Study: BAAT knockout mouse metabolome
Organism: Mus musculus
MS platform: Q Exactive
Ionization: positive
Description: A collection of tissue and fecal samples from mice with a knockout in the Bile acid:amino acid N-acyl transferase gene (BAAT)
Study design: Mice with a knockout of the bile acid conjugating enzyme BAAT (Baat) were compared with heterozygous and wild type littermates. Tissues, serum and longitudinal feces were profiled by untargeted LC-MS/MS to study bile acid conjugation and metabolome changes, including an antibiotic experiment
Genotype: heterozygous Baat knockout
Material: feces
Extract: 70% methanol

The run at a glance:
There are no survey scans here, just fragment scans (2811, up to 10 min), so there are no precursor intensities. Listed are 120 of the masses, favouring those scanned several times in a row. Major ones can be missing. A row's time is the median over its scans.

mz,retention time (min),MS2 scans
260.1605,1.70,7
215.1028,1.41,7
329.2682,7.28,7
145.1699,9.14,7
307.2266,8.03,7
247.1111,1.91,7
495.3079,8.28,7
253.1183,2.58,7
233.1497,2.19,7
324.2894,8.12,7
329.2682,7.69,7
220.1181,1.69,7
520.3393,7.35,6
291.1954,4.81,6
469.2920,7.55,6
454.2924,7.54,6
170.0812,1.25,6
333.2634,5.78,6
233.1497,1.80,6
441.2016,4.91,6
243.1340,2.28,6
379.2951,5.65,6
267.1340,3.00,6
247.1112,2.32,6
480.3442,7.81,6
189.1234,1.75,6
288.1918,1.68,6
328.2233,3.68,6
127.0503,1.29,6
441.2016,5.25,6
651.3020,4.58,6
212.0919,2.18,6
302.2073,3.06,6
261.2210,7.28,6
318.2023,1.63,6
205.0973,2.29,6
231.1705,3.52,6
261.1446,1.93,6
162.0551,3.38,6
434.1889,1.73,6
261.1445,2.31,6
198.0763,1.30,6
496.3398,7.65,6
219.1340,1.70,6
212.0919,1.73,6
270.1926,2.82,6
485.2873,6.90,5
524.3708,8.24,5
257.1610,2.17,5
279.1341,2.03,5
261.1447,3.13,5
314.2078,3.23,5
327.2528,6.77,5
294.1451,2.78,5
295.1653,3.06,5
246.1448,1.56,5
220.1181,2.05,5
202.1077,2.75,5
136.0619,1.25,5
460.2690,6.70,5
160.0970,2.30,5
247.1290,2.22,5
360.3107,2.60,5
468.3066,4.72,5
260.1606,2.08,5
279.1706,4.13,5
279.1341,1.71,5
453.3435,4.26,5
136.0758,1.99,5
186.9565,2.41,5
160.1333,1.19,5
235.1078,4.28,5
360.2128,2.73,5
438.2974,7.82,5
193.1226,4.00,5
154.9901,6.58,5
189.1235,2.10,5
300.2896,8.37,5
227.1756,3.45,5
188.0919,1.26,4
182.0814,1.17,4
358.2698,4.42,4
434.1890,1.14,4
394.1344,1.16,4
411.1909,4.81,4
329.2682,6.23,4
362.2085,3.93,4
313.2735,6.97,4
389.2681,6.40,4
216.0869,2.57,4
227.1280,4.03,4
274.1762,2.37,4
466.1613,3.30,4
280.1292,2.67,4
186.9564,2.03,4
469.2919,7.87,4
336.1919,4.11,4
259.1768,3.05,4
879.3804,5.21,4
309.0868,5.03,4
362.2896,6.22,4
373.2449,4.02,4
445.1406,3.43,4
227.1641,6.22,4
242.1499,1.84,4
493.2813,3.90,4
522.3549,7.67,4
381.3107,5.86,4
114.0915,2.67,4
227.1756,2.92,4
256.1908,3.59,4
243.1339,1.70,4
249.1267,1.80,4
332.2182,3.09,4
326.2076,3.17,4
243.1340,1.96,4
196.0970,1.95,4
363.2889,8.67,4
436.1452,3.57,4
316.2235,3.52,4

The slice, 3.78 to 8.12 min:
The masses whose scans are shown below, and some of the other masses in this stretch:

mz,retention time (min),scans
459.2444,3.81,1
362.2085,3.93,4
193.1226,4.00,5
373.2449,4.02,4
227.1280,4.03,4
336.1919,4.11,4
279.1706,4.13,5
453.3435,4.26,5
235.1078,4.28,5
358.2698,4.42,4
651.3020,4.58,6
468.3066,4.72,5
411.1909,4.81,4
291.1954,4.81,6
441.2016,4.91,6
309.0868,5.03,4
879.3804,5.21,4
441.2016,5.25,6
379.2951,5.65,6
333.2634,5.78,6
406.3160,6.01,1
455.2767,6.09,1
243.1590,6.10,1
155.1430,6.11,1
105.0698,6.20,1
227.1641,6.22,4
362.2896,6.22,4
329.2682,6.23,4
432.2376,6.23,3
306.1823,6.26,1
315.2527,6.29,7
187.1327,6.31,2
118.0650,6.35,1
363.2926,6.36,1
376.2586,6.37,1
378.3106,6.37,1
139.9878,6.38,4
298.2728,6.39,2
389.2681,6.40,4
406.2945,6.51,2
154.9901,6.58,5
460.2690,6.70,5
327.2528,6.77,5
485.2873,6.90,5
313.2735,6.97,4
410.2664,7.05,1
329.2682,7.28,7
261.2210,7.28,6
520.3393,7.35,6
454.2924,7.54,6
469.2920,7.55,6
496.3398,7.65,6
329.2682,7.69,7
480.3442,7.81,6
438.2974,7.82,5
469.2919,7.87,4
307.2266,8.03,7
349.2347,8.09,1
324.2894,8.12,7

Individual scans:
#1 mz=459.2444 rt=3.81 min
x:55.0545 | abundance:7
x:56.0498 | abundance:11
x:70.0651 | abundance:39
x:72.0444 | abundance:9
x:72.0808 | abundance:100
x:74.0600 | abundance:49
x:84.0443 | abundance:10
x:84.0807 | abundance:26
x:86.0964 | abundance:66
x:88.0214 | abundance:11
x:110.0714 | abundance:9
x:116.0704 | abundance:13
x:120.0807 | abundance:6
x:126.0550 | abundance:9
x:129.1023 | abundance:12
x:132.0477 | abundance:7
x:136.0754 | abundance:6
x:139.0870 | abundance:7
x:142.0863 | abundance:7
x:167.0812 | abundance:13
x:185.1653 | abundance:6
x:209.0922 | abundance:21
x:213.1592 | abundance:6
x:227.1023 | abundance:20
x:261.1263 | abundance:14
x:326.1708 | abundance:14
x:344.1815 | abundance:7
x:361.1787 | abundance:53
Ion C20H35N4O8+, likely [M+H]+ of C20H34N4O8; structure open. Estimated probability 0.95.
Possible structures for C20H34N4O8 [M+H]+ (probability): CC(=O)NC(C(=O)NC(C(=O)NC(C(=O)N1CCCC1C(=O)O)C(C)C)C(C)O)C(C)O (in silico): 0.19; not listed: 0.81
Peak assignments: 55.0545 C4H7+; 56.0498 C3H6N+; 70.0651 C4H8N+; 72.0444 C3H6NO+; 72.0808 C4H10N+; 74.0600 C3H8NO+; 84.0443 C4H6NO+; 84.0807 C5H10N+; 86.0964 C5H12N+; 110.0714 C5H8N3+; 116.0704 C5H10NO2+; 120.0807 C8H10N+; 126.0550 C6H8NO2+; 129.1023 C6H13N2O+; 136.0754 C8H10NO+; 139.0870 C7H11N2O+; 142.0863 C7H12NO2+; 167.0812 C8H11N2O2+; 185.1653 C10H21N2O+; 209.0922 C10H13N2O3+; 213.1592 C11H21N2O2+; 227.1023 C10H15N2O4+; 326.1708 C15H24N3O5+; 344.1815 C15H26N3O6+

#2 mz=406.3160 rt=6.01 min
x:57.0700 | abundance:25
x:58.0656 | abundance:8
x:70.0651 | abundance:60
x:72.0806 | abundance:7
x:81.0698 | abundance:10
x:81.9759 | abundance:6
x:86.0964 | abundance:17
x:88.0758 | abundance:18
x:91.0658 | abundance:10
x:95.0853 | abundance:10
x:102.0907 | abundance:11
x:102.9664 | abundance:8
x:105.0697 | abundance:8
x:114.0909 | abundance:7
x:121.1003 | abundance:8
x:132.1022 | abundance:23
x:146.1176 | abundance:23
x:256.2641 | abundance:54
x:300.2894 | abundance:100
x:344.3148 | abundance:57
Ion formula probably C21H44NO6+. Estimated probability 0.56.
Peak assignments: 57.0700 C4H9+; 58.0656 C3H8N+; 70.0651 C4H8N+; 72.0806 C4H10N+; 81.0698 C6H9+; 86.0964 C5H12N+; 88.0758 C4H10NO+; 95.0853 C7H11+; 102.0907 C5H12NO+; 105.0697 C8H9+; 114.0909 C6H12NO+; 121.1003 C9H13+; 132.1022 C6H14NO2+; 146.1176 C7H16NO2+; 256.2641 C16H34NO+; 300.2894 C18H38NO2+; 344.3148 C20H42NO3+ loss of CH2O3

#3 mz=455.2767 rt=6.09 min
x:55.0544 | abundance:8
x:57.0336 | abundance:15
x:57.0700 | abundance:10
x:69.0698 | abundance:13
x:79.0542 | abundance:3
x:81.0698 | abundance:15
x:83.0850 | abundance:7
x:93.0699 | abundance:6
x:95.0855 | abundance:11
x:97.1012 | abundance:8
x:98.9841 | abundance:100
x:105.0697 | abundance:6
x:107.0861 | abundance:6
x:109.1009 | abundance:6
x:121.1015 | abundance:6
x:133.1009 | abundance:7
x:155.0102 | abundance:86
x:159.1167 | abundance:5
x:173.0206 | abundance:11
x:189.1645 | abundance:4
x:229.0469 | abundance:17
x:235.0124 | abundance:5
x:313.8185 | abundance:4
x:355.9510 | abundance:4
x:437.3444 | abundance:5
A weak lead: LPG O-15:1, C21H43O8P, [M+H]+. Estimated probability 0.68.
Peak assignments: 55.0544 C4H7+; 57.0336 C3H5O+; 57.0700 C4H9+; 69.0698 C5H9+; 81.0698 C6H9+; 83.0850 C6H11+; 93.0699 C7H9+; 95.0855 C7H11+; 97.1012 C7H13+; 98.9841 H4O4P+; 105.0697 C8H9+; 107.0861 C8H11+; 109.1009 C8H13+; 121.1015 C9H13+; 133.1009 C10H13+; 155.0102 C3H8O5P+; 159.1167 C12H15+; 173.0206 C3H10O6P+; 229.0469 C6H14O7P+

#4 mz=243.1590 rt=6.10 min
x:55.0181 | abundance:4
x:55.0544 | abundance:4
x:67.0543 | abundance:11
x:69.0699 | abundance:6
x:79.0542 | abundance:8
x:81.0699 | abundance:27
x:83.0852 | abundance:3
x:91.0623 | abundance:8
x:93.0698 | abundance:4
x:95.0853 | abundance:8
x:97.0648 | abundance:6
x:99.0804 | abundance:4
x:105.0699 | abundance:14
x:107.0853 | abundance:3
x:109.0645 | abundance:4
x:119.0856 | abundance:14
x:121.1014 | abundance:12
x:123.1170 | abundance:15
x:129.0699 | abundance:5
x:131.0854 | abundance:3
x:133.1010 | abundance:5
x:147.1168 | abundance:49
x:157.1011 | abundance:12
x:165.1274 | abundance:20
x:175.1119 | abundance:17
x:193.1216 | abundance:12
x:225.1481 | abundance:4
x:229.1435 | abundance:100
A weak lead: FA 12:2;O2 methyl ester, C13H22O4, [M+H]+. Estimated probability 0.54.
Peak assignments: 67.0543 C5H7+; 69.0699 C5H9+; 79.0542 C6H7+; 81.0699 C6H9+; 93.0698 C7H9+; 95.0853 C7H11+; 97.0648 C6H9O+; 99.0804 C6H11O+; 105.0699 C8H9+; 109.0645 C7H9O+; 119.0856 C9H11+; 121.1014 C9H13+; 123.1170 C9H15+; 129.0699 C10H9+; 133.1010 C10H13+; 147.1168 C11H15+; 157.1011 C12H13+; 165.1274 C11H17O+ loss of C2H6O3; 175.1119 C12H15O+; 193.1216 C12H17O2+; 229.1435 C12H21O4+ loss of CH2

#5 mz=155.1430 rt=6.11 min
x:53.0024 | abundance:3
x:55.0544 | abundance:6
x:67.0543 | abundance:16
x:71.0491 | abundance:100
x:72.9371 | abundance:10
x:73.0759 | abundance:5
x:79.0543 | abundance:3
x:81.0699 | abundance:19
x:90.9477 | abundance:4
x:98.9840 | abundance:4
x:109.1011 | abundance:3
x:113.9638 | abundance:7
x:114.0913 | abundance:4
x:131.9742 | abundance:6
Ion C10H19O+, likely [M+H]+ of C10H18O; structure open. Estimated probability 0.96.
Possible structures for C10H18O [M+H]+ (probability): Linalool, C=CC(C)(O)CCC=C(C)C: 0.31; not listed: 0.69
Peak assignments: 55.0544 C4H7+; 67.0543 C5H7+ loss of C5H12O; 71.0491 C4H7O+ loss of C6H12; 81.0699 C6H9+ loss of C4H10O

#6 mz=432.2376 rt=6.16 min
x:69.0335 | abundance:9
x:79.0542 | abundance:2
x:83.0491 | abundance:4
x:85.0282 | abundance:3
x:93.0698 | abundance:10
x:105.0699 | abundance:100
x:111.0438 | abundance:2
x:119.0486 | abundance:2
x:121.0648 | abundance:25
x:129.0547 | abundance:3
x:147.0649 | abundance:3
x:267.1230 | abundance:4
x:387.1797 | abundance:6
Ion formula probably C24H34NO6+. Estimated probability 0.85.
Peak assignments: 69.0335 C4H5O+; 93.0698 C7H9+; 105.0699 C8H9+; 121.0648 C8H9O+; 267.1230 C14H19O5+; 387.1797 C22H27O6+ loss of C2H7N

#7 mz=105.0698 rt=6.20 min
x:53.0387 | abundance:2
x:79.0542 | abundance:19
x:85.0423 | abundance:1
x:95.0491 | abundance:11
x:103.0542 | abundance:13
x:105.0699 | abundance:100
Composition C8H9+; not identified further.

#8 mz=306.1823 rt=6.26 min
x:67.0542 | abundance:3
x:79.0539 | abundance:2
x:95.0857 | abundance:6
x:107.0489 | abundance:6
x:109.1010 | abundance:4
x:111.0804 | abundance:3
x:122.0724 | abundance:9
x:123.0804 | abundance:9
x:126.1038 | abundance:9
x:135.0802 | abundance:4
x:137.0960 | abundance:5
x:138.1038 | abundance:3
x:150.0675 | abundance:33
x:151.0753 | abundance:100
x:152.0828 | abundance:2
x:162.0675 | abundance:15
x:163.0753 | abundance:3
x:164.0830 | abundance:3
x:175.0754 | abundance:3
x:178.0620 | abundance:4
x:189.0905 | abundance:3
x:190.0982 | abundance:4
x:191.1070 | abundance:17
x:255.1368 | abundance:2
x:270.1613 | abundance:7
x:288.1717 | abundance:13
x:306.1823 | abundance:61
Precursor loses H2O to 288.1717. Fragments with one fitting formula: 123.0804 C8H11O+, 107.0489 C7H7O+, 95.0857 C7H11+. Formula candidates: C14H29NO4P+, score 0.15.

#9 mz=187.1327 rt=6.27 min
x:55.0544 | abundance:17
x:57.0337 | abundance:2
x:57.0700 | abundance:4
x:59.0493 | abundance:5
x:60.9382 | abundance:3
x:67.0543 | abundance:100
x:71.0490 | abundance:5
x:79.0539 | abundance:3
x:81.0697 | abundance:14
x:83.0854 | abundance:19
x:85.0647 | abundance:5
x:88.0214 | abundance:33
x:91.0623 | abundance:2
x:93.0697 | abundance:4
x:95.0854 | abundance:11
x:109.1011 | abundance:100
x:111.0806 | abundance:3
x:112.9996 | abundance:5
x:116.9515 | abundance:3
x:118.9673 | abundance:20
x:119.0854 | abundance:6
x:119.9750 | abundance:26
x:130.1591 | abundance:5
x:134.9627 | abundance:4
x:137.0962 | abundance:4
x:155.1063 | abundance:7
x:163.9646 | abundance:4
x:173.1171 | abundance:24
Ion C10H19O3+, likely [M+H]+ of C10H18O3; structure open. Estimated probability 0.87.
Possible structures for C10H18O3 [M+H]+ (probability): Methyl 9-oxononanoate, COC(=O)CCCCCCCC=O: 0.06; methyl 2-formyloctanoate, CCCCCCC(C=O)C(=O)OC: 0.04; not listed: 0.90
Peak assignments: 55.0544 C4H7+; 57.0700 C4H9+; 59.0493 C3H7O+; 67.0543 C5H7+; 71.0490 C4H7O+; 81.0697 C6H9+; 83.0854 C6H11+; 85.0647 C5H9O+; 95.0854 C7H11+ loss of C3H8O3; 109.1011 C8H13+ loss of C2H6O3; 119.0854 C9H11+; 137.0962 C9H13O+; 155.1063 C9H15O2+ loss of CH4O; 173.1171 C9H17O3+ loss of CH2

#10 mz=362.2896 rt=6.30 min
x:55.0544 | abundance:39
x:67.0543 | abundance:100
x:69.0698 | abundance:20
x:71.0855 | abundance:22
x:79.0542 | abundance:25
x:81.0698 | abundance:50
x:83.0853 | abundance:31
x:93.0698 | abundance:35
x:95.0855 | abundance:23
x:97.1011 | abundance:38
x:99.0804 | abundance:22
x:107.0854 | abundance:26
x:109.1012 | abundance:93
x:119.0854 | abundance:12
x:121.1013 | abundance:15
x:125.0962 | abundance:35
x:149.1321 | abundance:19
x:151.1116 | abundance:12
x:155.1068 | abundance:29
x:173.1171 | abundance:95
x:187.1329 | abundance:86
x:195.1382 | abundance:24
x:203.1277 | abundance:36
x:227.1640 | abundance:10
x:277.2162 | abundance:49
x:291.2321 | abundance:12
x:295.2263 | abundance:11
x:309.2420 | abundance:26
Ion C19H40NO5+, likely [M+NH4]+ of C19H36O5; structure open. Estimated probability 0.99. Likely class: Fatty Acyls.
Peak assignments: 55.0544 C4H7+; 67.0543 C5H7+; 69.0698 C5H9+; 71.0855 C5H11+; 79.0542 C6H7+; 81.0698 C6H9+; 83.0853 C6H11+; 93.0698 C7H9+; 95.0855 C7H11+; 97.1011 C7H13+; 99.0804 C6H11O+; 107.0854 C8H11+; 109.1012 C8H13+; 119.0854 C9H11+; 121.1013 C9H13+; 125.0962 C8H13O+; 149.1321 C11H17+; 151.1116 C10H15O+; 155.1068 C9H15O2+; 173.1171 C9H17O3+; 187.1329 C10H19O3+; 195.1382 C12H19O2+; 203.1277 C10H19O4+; 277.2162 C18H29O2+; 291.2321 C19H31O2+; 295.2263 C18H31O3+; 309.2420 C19H33O3+ loss of 2 H2O + NH3

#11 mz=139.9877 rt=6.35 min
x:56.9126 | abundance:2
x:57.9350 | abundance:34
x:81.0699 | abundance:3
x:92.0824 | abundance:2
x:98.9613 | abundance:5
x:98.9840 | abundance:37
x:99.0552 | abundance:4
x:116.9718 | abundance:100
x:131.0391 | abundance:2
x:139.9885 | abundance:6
Likely inorganic or metal-containing ion. Estimated probability 0.80.

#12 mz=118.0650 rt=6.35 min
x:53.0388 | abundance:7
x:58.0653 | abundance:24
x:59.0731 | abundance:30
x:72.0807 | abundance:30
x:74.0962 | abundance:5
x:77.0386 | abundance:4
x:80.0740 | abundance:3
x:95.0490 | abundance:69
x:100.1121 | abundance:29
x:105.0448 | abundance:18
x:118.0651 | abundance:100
Composition C8H8N+; not identified further.

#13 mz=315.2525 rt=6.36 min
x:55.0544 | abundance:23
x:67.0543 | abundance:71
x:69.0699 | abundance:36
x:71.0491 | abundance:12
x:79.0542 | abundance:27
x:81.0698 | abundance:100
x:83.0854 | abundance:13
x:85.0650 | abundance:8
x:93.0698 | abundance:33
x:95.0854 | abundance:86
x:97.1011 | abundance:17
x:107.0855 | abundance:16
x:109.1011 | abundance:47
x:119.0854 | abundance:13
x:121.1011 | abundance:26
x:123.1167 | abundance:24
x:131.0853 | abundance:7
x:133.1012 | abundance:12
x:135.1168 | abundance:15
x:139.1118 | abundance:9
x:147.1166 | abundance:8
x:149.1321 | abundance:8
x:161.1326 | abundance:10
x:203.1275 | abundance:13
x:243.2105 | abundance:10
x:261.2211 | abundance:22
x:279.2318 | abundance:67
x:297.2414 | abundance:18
A weak lead: FA 18:1;O2, C18H34O4, [M+H]+. Estimated probability 0.55.
Peak assignments: 55.0544 C4H7+; 67.0543 C5H7+; 69.0699 C5H9+; 71.0491 C4H7O+; 79.0542 C6H7+; 81.0698 C6H9+; 83.0854 C6H11+; 85.0650 C5H9O+; 93.0698 C7H9+; 95.0854 C7H11+; 97.1011 C7H13+; 107.0855 C8H11+; 109.1011 C8H13+; 119.0854 C9H11+; 121.1011 C9H13+; 123.1167 C9H15+; 131.0853 C10H11+; 133.1012 C10H13+; 135.1168 C10H15+; 139.1118 C9H15O+; 147.1166 C11H15+; 149.1321 C11H17+; 161.1326 C12H17+; 203.1275 C10H19O4+; 243.2105 C18H27+; 261.2211 C18H29O+ loss of 3 H2O; 279.2318 C18H31O2+ loss of 2 H2O; 297.2414 C18H33O3+ loss of H2O

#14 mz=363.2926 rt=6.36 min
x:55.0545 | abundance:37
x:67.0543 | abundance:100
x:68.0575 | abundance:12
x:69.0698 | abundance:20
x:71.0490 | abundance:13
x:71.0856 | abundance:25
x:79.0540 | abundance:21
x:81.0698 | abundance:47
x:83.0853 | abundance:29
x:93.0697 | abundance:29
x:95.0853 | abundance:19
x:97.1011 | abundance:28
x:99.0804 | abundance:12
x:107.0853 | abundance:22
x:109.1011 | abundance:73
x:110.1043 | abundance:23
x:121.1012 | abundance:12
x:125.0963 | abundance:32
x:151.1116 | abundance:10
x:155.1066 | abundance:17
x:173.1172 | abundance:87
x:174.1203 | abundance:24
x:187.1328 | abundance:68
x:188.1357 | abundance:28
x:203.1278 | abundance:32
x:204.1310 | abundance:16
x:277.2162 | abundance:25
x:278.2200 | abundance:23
A weak lead: FA 18:1;O3 methyl ester, C19H36O5, [M+NH4]+. The selected precursor is its M+1 isotope peak. Estimated probability 0.54.

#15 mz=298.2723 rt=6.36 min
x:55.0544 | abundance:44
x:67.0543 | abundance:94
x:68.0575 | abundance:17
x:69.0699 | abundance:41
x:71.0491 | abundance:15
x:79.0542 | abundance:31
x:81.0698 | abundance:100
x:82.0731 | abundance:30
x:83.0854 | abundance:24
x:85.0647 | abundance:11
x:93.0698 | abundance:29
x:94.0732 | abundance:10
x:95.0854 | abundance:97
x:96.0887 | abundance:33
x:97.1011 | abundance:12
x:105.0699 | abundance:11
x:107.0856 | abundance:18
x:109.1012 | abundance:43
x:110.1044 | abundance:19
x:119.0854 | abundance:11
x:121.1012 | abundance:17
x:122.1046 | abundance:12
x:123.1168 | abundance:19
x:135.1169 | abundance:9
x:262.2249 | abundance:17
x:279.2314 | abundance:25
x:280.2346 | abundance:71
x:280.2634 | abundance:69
Composition C18H36NO2+; not identified further. Estimated probability 0.97.
Peak assignments: 55.0544 C4H7+; 67.0543 C5H7+; 69.0699 C5H9+; 71.0491 C4H7O+; 79.0542 C6H7+; 81.0698 C6H9+; 83.0854 C6H11+; 85.0647 C5H9O+; 93.0698 C7H9+; 95.0854 C7H11+; 97.1011 C7H13+; 105.0699 C8H9+; 107.0856 C8H11+; 109.1012 C8H13+; 119.0854 C9H11+; 121.1012 C9H13+; 123.1168 C9H15+; 135.1169 C10H15+; 280.2634 C18H34NO+ loss of H2O

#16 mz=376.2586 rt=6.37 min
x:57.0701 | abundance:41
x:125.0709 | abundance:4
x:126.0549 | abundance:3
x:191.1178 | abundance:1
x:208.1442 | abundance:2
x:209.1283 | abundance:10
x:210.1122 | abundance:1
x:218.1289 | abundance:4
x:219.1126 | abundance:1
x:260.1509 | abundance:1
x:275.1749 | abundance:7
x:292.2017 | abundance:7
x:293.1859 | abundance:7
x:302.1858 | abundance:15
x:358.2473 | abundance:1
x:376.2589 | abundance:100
Likely CC(C)(C)C(=O)Nc1cc(NC(=O)C(C)(C)C)cc(NC(=O)C(C)(C)C)c1 (C21H33N3O3, [M+H]+). Estimated probability 0.75. Likely class: Benzene and substituted derivatives.
Possible structures for C21H33N3O3 [M+H]+ (probability): CC(C)(C)C(=O)Nc1cc(NC(=O)C(C)(C)C)cc(NC(=O)C(C)(C)C)c1: 0.75; not listed: 0.25
Peak assignments: 57.0701 C4H9+ (piece *C(C)(C)C); 125.0709 C6H9N2O+; 126.0549 C6H8NO2+; 208.1442 C11H18N3O+; 209.1283 C11H17N2O2+; 218.1289 C12H16N3O+; 275.1749 C16H23N2O2+ (piece *c1cc(NC(=O)C(C)(C)C)cc(NC(=O)C(C)(C)C)c1); 292.2017 C16H26N3O2+ (piece *Nc1cc(NC(=O)C(C)(C)C)cc(NC(=O)C(C)(C)C)c1); 293.1859 C16H25N2O3+ loss of C5H9N; 302.1858 C17H24N3O2+ loss of C4H10O; 376.2589 C21H34N3O3+ (precursor)

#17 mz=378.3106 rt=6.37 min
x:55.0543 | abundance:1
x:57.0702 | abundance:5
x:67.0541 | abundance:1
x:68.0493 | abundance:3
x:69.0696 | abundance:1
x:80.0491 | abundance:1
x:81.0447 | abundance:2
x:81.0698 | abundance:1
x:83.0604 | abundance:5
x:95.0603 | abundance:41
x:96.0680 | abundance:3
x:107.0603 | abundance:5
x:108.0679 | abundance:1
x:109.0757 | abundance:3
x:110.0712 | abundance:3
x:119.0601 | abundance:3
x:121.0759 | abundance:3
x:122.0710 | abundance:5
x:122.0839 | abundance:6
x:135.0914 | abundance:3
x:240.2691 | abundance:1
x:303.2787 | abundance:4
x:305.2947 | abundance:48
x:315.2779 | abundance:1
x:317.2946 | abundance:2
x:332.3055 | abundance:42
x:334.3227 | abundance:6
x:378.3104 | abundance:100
Composition C22H40N3O2+; not identified further. Estimated probability 0.92. Likely class: Carboxylic acids and derivatives. A better scan would help confirm this.
Possible structures for C22H39N3O2 [M+H]+ (probability): CCCCCCC=CCCCCCCCCNC(Cc1cnc[nH]1)C(=O)O (in silico): 0.06; CCCCCCCCCCCCCCCC1NC(C(=O)O)Cc2[nH]cnc21 (in silico): 0.05; not listed: 0.89
Peak assignments: 57.0702 C4H9+; 68.0493 C4H6N+; 83.0604 C4H7N2+; 95.0603 C5H7N2+; 107.0603 C6H7N2+; 109.0757 C6H9N2+; 110.0712 C5H8N3+; 119.0601 C7H7N2+; 121.0759 C7H9N2+; 122.0710 C6H8N3+; 122.0839 C7H10N2+•; 135.0914 C8H11N2+; 303.2787 C20H35N2+ loss of C2H5NO2; 305.2947 C20H37N2+ loss of C2H3NO2; 317.2946 C21H37N2+ loss of CH3NO2; 332.3055 C21H38N3+ loss of CH2O2; 334.3227 C21H40N3+ loss of CO2; 378.3104 C22H40N3O2+ (precursor)

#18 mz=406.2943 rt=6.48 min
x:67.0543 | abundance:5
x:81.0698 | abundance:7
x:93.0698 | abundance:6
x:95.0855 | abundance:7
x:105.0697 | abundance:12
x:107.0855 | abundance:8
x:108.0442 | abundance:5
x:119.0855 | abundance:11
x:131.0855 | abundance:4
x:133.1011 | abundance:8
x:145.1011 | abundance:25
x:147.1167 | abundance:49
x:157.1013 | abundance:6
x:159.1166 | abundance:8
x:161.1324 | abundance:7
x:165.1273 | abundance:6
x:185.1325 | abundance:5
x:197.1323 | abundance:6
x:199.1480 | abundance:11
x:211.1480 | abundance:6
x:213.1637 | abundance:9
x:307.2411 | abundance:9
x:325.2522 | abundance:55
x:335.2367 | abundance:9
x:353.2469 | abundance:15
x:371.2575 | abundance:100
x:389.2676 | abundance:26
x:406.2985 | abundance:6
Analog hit: 12-Ketolithocholic acid | CC(CCC(=O)O)C1CCC2C3CCC4CC(O)CCC4(C)C3CC(=O)C12C | [M+NH4]+ | delta -2.0157 | -H2. (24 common, 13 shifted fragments) So [M+NH4]+ of C24H36O4. The scaffold is a hypothesis.
Peak assignments: 67.0543 C5H7+; 81.0698 C6H9+; 93.0698 C7H9+; 95.0855 C7H11+; 105.0697 C8H9+; 107.0855 C8H11+; 119.0855 C9H11+; 131.0855 C10H11+; 133.1011 C10H13+; 145.1011 C11H13+; 147.1167 C11H15+; 157.1013 C12H13+; 159.1166 C12H15+; 161.1324 C12H17+; 185.1325 C14H17+; 197.1323 C15H17+; 199.1480 C15H19+; 211.1480 C16H19+; 213.1637 C16H21+; 307.2411 C23H31+; 335.2367 C24H31O+; 353.2469 C24H33O2+ loss of 2 H2O + NH3; 371.2575 C24H35O3+ loss of H2O + NH3; 389.2676 C24H37O4+ loss of NH3; 406.2985 C24H40NO4+ (precursor)

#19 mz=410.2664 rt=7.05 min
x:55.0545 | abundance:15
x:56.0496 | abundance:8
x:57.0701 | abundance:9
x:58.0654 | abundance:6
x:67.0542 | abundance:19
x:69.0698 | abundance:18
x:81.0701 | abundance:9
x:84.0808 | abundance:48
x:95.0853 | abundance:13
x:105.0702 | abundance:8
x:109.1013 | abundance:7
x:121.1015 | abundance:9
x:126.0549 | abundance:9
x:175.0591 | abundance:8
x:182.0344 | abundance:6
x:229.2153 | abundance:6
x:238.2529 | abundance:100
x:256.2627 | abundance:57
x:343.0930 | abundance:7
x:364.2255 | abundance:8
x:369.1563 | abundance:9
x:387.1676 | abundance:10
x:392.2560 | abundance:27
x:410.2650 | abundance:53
Ion formula probably C19H41NO6P+. Estimated probability 0.69. Likely class: Glycerophospholipids.
Peak assignments: 55.0545 C4H7+; 56.0496 C3H6N+; 57.0701 C4H9+; 58.0654 C3H8N+; 67.0542 C5H7+; 69.0698 C5H9+; 81.0701 C6H9+; 84.0808 C5H10N+; 95.0853 C7H11+; 105.0702 C8H9+; 109.1013 C8H13+; 121.1015 C9H13+; 126.0549 C6H8NO2+; 229.2153 C14H29O2+; 238.2529 C16H32N+; 256.2627 C16H34NO+; 364.2255 C17H35NO5P+ loss of C2H6O; 392.2560 C19H39NO5P+ loss of H2O; 410.2650 C19H41NO6P+ (precursor)

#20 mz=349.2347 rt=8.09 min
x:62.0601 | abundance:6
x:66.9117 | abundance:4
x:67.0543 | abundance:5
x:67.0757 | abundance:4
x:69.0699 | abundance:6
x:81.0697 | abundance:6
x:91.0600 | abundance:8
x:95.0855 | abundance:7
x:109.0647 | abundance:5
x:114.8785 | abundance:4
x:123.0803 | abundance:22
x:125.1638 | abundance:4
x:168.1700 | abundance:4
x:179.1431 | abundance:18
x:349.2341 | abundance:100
Composition C19H34NaO4+; not identified further. This ion alone may not settle the call. Estimated probability 0.93.
Peak assignments: 67.0543 C5H7+; 69.0699 C5H9+; 81.0697 C6H9+; 95.0855 C7H11+; 109.0647 C7H9O+; 123.0803 C8H11O+; 179.1431 C12H19O+; 349.2341 C19H34NaO4+ (precursor)

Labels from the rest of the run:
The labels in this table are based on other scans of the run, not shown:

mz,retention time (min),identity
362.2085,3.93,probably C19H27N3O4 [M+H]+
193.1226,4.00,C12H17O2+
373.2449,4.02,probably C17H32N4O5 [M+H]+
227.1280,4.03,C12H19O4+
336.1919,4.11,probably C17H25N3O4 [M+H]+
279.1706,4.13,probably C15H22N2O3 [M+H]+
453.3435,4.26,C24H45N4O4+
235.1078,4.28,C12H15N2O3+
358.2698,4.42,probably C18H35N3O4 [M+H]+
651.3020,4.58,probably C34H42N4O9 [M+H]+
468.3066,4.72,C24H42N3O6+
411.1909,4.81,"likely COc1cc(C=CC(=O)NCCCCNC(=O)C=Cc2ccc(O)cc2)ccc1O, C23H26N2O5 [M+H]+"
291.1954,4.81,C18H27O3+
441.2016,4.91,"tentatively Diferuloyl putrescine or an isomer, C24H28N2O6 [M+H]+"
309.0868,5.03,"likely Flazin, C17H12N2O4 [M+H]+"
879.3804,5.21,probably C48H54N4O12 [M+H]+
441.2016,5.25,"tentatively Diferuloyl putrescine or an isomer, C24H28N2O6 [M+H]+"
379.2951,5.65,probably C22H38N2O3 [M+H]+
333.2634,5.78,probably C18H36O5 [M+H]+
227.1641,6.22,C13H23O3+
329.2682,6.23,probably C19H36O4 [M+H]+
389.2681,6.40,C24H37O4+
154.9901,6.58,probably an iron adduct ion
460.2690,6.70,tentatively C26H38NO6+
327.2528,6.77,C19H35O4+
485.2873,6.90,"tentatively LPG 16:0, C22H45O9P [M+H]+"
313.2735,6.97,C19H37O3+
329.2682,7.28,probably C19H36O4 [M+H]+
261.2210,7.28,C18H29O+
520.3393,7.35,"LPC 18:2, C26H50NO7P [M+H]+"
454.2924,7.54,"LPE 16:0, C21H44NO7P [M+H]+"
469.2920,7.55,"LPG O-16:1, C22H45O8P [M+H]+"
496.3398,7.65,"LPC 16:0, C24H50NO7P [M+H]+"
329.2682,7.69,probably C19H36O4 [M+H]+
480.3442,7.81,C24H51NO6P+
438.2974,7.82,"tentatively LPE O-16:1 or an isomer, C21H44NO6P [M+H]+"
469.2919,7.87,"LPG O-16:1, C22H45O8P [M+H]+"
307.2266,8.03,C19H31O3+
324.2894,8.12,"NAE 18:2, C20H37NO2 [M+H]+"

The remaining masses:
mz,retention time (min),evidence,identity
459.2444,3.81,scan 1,probably C20H34N4O8 [M+H]+
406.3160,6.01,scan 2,tentatively C21H44NO6+
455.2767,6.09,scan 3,"tentatively LPG O-15:1, C21H43O8P [M+H]+"
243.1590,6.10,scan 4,"tentatively FA 12:2;O2 methyl ester, C13H22O4 [M+H]+"
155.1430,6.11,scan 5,probably C10H18O [M+H]+
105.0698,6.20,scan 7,probably C8H9+
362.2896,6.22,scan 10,probably C19H36O5 [M+NH4]+
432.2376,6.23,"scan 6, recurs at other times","tentatively C24H34NO6+ (perhaps background, or a peak's tail)"
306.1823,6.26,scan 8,unknown
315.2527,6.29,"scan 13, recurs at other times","tentatively FA 18:1;O2, C18H34O4 [M+H]+ (perhaps background, or a peak's tail)"
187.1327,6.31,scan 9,probably C10H18O3 [M+H]+
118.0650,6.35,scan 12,probably C8H8N+
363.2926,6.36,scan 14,perhaps an isotope peak of C19H40NO5+
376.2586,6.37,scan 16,"likely CC(C)(C)C(=O)Nc1cc(NC(=O)C(C)(C)C)cc(NC(=O)C(C)(C)C)c1, C21H33N3O3 [M+H]+, usually a lab contaminant"
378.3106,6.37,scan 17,probably C22H40N3O2+
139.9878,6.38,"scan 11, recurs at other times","probably an inorganic or metal-containing ion (perhaps background, or a peak's tail)"
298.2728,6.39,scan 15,C18H36NO2+
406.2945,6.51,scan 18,probably C24H36O4 [M+NH4]+
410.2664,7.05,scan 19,tentatively C19H41NO6P+
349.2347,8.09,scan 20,probably C19H34NaO4+